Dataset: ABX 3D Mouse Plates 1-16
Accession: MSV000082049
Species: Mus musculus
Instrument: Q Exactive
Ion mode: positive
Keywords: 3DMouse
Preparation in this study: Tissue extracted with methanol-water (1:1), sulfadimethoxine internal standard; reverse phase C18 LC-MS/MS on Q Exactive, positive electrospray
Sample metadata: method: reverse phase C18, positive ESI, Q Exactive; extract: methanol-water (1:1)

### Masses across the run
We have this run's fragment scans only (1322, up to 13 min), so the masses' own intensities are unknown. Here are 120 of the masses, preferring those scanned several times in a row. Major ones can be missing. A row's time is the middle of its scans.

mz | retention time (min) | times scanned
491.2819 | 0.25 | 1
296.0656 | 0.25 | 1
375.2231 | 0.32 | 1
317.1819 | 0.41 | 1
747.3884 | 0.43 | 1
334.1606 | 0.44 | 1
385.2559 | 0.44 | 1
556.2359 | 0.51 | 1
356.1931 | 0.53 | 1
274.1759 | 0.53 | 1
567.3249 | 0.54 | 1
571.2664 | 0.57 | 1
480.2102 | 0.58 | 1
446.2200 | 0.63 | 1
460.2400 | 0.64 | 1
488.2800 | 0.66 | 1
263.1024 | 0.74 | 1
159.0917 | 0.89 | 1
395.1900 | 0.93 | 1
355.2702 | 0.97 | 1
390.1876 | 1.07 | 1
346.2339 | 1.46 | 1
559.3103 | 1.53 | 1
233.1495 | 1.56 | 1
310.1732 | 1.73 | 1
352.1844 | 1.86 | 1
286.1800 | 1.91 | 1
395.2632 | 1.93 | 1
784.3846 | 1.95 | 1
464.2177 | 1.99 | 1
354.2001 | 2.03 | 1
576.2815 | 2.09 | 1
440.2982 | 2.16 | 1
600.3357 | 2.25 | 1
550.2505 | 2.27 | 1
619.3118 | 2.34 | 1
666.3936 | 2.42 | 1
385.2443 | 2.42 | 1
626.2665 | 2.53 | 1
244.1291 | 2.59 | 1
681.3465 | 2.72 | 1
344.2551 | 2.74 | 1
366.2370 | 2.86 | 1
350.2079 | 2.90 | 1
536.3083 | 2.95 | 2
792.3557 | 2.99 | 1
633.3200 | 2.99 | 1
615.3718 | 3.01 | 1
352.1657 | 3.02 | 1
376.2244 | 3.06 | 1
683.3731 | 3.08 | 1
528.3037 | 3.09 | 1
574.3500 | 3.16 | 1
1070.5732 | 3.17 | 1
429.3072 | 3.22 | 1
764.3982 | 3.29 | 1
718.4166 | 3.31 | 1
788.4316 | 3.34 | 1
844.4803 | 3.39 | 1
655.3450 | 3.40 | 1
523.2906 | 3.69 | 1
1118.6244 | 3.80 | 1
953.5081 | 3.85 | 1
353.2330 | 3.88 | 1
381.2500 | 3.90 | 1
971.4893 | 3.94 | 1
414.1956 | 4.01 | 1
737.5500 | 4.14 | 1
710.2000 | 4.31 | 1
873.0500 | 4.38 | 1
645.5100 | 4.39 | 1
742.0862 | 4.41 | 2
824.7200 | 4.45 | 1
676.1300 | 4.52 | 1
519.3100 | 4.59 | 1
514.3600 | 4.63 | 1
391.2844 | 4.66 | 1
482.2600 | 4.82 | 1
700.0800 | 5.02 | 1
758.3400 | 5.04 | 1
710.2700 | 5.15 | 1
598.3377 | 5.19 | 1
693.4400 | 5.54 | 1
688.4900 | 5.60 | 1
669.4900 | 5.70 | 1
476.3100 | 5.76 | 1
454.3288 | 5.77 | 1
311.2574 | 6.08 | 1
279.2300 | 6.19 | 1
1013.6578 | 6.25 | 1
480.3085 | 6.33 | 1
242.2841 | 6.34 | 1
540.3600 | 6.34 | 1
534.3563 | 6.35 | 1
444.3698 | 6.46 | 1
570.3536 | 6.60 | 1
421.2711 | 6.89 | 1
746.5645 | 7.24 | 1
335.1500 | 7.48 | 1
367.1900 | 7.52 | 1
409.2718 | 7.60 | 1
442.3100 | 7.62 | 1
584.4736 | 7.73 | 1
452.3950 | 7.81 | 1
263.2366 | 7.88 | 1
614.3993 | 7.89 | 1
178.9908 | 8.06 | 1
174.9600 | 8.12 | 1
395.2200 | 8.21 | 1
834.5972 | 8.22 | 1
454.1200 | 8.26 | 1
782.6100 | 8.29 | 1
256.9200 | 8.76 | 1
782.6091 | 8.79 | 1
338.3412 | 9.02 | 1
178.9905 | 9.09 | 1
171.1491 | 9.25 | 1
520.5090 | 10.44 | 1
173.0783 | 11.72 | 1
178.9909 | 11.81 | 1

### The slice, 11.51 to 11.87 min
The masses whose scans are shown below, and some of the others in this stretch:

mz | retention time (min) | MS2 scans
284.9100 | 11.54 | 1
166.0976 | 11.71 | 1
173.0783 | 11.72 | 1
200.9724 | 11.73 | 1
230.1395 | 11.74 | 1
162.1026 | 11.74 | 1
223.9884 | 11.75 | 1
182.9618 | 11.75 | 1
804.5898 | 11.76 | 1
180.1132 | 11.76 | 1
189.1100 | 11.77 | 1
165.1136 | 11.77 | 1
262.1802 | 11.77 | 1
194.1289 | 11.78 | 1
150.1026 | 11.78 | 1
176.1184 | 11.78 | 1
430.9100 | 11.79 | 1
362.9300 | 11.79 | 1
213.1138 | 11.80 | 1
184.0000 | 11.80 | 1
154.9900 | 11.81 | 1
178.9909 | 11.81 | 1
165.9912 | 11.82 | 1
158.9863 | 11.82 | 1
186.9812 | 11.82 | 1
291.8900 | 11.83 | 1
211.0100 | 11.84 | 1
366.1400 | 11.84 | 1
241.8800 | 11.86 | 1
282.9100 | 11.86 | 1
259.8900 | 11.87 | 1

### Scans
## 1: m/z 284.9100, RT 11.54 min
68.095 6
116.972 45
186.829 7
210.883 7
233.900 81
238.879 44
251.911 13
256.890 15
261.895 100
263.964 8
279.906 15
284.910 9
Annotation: Reads as inorganic or metal-containing ion.

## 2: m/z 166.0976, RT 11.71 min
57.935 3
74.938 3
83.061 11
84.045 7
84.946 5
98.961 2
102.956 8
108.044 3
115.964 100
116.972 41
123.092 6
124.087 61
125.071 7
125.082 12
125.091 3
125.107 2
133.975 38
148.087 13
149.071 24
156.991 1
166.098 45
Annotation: The ion is C8H12N3O+. A better scan would help confirm this. Much of the strong signal is not assigned to this ion.

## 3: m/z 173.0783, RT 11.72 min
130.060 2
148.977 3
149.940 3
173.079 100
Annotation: Reads as inorganic or metal-containing ion. A better scan would help confirm this.

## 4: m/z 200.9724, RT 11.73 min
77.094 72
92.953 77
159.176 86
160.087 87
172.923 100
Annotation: Reads as inorganic or metal-containing ion. A better scan would help confirm this.

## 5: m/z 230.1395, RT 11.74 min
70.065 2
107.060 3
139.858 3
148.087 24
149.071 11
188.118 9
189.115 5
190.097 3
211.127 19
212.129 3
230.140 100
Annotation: C12H16N5+; most likely C12H15N5 as [M+H]+. No structure assigned. A better scan would help confirm this.
Structure candidates for C12H15N5 [M+H]+, most likely first:
  Cc1cc(Nc2cc(C)nc(C)n2)nc(C)n1, p=26%
  none of these, p=74%
Peaks:
  70.065 C4H8N+
  107.060 C6H7N2+
  148.087 C8H10N3+ (C4H6N2 lost)
  188.118 C11H14N3+ (CH2N2 lost)
  189.115 C10H13N4+ (C2H3N lost)
  230.140 C12H16N5+ precursor

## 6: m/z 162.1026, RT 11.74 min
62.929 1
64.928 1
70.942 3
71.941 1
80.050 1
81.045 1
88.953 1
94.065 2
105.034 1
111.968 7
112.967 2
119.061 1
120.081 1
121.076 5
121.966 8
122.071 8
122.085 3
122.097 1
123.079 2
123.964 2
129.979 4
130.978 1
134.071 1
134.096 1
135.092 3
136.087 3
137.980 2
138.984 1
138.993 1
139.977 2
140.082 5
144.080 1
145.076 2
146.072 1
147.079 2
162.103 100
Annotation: The ion is C9H12N3+.

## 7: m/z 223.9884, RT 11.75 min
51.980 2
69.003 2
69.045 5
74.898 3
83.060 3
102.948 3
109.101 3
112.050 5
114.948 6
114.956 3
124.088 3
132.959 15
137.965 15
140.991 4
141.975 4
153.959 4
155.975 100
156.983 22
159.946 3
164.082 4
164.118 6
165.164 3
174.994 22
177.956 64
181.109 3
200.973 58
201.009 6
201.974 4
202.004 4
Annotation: Reads as inorganic or metal-containing ion.

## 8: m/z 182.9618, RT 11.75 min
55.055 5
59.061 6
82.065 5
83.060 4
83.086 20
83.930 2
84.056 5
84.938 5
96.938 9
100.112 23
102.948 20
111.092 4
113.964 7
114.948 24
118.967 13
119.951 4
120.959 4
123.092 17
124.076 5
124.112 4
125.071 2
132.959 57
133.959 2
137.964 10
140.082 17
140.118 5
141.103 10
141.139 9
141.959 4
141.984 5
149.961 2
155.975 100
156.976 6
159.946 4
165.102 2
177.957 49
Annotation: Reads as inorganic or metal-containing ion.

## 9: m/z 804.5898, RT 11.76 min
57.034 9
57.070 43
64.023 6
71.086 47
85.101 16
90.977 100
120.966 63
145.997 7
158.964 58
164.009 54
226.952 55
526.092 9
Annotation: Fragments with one fitting formula: 85.101 C6H13+, 71.086 C5H11+, 57.070 C4H9+, 57.034 C3H5O+. No confident formula. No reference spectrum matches.

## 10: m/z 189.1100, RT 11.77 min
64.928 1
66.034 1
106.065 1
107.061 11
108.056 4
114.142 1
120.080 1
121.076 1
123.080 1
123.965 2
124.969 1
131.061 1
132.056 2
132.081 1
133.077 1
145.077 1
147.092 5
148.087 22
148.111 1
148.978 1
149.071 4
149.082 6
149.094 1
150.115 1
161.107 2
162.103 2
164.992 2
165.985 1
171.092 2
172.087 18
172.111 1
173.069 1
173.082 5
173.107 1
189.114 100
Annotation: Fragments with one fitting formula: 108.056 C5H6N3+, 107.061 C6H7N2+. No confident formula. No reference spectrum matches.

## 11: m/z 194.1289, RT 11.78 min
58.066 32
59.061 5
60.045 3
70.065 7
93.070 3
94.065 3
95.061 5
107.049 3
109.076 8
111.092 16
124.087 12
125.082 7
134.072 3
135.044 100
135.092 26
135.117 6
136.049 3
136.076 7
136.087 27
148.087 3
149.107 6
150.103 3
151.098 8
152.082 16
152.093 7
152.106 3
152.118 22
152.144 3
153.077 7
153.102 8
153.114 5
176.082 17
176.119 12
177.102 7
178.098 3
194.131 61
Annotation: C10H16N3O+; most likely C10H15N3O as [M+H]+. No structure assigned. A better scan would help confirm this.
Peaks:
  58.066 C3H8N+
  59.061 C2H7N2+
  70.065 C4H8N+
  95.061 C5H7N2+ (C5H9NO lost)
  109.076 C6H9N2+ (C4H7NO lost)
  111.092 C6H11N2+ (C4H5NO lost)
  124.087 C6H10N3+ (C4H6O lost)
  135.092 C8H11N2+ (C2H5NO lost)
  136.076 C8H10NO+ (C2H6N2 lost)
  136.087 C7H10N3+ (C3H6O lost)
  149.107 C9H13N2+ (CH3NO lost)
  152.082 C7H10N3O+ (C3H6 lost)
  152.118 C8H14N3+ (C2H2O lost)
  153.102 C8H13N2O+ (C2H3N lost)
  176.119 C10H14N3+ (H2O lost)
  177.102 C10H13N2O+ (NH3 lost)
  194.131 C10H16N3O+ precursor

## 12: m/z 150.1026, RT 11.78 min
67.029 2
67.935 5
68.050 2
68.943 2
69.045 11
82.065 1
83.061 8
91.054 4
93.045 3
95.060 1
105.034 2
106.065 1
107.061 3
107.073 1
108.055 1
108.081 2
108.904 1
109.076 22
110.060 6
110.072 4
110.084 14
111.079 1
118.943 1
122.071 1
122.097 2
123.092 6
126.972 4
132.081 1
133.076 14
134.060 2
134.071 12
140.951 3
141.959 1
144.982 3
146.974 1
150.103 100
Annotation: The ion is C8H12N3+.
Peaks:
  67.029 C3H3N2+ (C5H9N lost)
  68.050 C4H6N+ (C4H6N2 lost)
  69.045 C3H5N2+ (C5H7N lost)
  82.065 C5H8N+ (C3H4N2 lost)
  83.061 C4H7N2+ (C4H5N lost)
  91.054 C7H7+ (CH5N3 lost)
  93.045 C5H5N2+ (C3H7N lost)
  95.060 C5H7N2+ (C3H5N lost)
  107.061 C6H7N2+ (C2H5N lost)
  108.055 C5H6N3+ (C3H6 lost)
  108.081 C7H10N+ (CH2N2 lost)
  109.076 C6H9N2+ (C2H3N lost)
  110.072 C5H8N3+ (C3H4 lost)
  122.071 C6H8N3+ (C2H4 lost)
  123.092 C7H11N2+ (HCN lost)
  133.076 C8H9N2+ (NH3 lost)
  134.071 C7H8N3+ (CH4 lost)
  150.103 C8H12N3+ precursor

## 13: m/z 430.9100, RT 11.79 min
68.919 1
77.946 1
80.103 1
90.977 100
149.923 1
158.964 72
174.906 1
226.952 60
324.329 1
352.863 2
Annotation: Reads as salt cluster ion.

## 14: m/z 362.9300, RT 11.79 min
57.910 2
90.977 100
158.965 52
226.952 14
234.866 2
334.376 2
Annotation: Reads as salt cluster ion.

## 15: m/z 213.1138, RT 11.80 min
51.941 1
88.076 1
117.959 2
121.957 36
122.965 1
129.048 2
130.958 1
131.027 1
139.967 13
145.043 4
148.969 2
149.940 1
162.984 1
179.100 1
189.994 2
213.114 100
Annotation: Reads as inorganic or metal-containing ion. A better scan would help confirm this.

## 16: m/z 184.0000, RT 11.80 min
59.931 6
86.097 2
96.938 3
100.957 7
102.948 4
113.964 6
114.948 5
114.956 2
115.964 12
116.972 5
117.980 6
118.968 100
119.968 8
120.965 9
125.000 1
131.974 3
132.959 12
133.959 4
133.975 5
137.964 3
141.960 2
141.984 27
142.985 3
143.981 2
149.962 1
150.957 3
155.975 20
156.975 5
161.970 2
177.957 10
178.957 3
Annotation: Reads as inorganic or metal-containing ion.

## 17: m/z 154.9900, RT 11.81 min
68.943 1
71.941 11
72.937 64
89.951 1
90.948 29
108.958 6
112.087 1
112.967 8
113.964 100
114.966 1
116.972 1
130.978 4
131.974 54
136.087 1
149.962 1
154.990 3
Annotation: Reads as inorganic or metal-containing ion.

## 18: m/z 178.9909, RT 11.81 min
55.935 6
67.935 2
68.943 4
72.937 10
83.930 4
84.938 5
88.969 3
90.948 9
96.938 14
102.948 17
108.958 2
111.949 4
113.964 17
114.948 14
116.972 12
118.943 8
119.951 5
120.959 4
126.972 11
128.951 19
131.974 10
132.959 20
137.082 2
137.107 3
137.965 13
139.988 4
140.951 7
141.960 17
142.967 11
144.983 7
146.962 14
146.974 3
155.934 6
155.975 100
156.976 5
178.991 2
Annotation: Reads as inorganic or metal-containing ion.

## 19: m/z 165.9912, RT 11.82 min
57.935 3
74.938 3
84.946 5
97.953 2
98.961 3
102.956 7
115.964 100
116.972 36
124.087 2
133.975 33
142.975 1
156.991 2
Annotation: Reads as inorganic or metal-containing ion.

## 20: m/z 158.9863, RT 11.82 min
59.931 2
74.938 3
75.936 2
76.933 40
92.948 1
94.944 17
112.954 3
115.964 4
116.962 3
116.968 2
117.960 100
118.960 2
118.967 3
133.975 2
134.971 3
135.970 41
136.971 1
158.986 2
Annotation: Reads as inorganic or metal-containing ion.

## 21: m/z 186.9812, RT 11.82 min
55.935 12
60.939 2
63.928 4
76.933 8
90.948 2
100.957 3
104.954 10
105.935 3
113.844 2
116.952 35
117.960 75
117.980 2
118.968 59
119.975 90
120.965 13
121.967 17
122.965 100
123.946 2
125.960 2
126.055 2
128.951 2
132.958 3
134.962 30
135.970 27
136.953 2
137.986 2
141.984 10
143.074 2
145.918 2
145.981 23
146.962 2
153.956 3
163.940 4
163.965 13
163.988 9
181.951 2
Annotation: Reads as inorganic or metal-containing ion.

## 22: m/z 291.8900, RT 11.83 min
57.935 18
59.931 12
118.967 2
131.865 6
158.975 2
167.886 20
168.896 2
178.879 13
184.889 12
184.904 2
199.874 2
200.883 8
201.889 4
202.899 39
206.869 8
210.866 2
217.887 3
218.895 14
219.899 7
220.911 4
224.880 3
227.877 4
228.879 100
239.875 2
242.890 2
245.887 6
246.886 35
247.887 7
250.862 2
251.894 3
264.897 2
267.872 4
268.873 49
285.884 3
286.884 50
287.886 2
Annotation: Reads as inorganic or metal-containing ion.

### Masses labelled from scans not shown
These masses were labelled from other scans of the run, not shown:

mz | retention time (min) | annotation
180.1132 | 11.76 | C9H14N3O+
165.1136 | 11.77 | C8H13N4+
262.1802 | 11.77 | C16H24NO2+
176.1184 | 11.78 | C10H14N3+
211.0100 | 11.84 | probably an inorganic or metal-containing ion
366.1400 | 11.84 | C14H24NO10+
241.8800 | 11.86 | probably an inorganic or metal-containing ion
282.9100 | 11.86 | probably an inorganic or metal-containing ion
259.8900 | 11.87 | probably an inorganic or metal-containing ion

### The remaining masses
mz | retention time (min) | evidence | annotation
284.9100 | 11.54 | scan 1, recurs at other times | probably an inorganic or metal-containing ion (perhaps background, or a peak's tail)
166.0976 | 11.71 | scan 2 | probably C8H12N3O+ (the spectrum may be mixed)
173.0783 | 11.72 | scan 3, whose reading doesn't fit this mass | unknown
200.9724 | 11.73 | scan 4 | probably an inorganic or metal-containing ion
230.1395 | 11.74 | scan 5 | probably C12H15N5 [M+H]+
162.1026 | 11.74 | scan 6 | probably C9H12N3+
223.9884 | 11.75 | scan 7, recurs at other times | probably an inorganic or metal-containing ion (perhaps background, or a peak's tail)
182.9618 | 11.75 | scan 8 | probably an inorganic or metal-containing ion
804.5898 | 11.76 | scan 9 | unknown
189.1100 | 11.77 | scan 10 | unknown
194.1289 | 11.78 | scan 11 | probably C10H15N3O [M+H]+
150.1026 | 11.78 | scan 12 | C8H12N3+
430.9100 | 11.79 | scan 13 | probably a salt cluster ion
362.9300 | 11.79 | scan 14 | probably a salt cluster ion
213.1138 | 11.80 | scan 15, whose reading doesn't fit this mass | unknown
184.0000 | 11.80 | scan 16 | probably an inorganic or metal-containing ion
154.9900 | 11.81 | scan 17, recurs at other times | probably an inorganic or metal-containing ion (perhaps background, or a peak's tail)
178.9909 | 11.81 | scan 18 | probably an inorganic or metal-containing ion
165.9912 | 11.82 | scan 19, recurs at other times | probably an inorganic or metal-containing ion (perhaps background, or a peak's tail)
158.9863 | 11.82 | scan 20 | probably an inorganic or metal-containing ion
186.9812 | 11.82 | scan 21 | probably an inorganic or metal-containing ion
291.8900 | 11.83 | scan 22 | probably an inorganic or metal-containing ion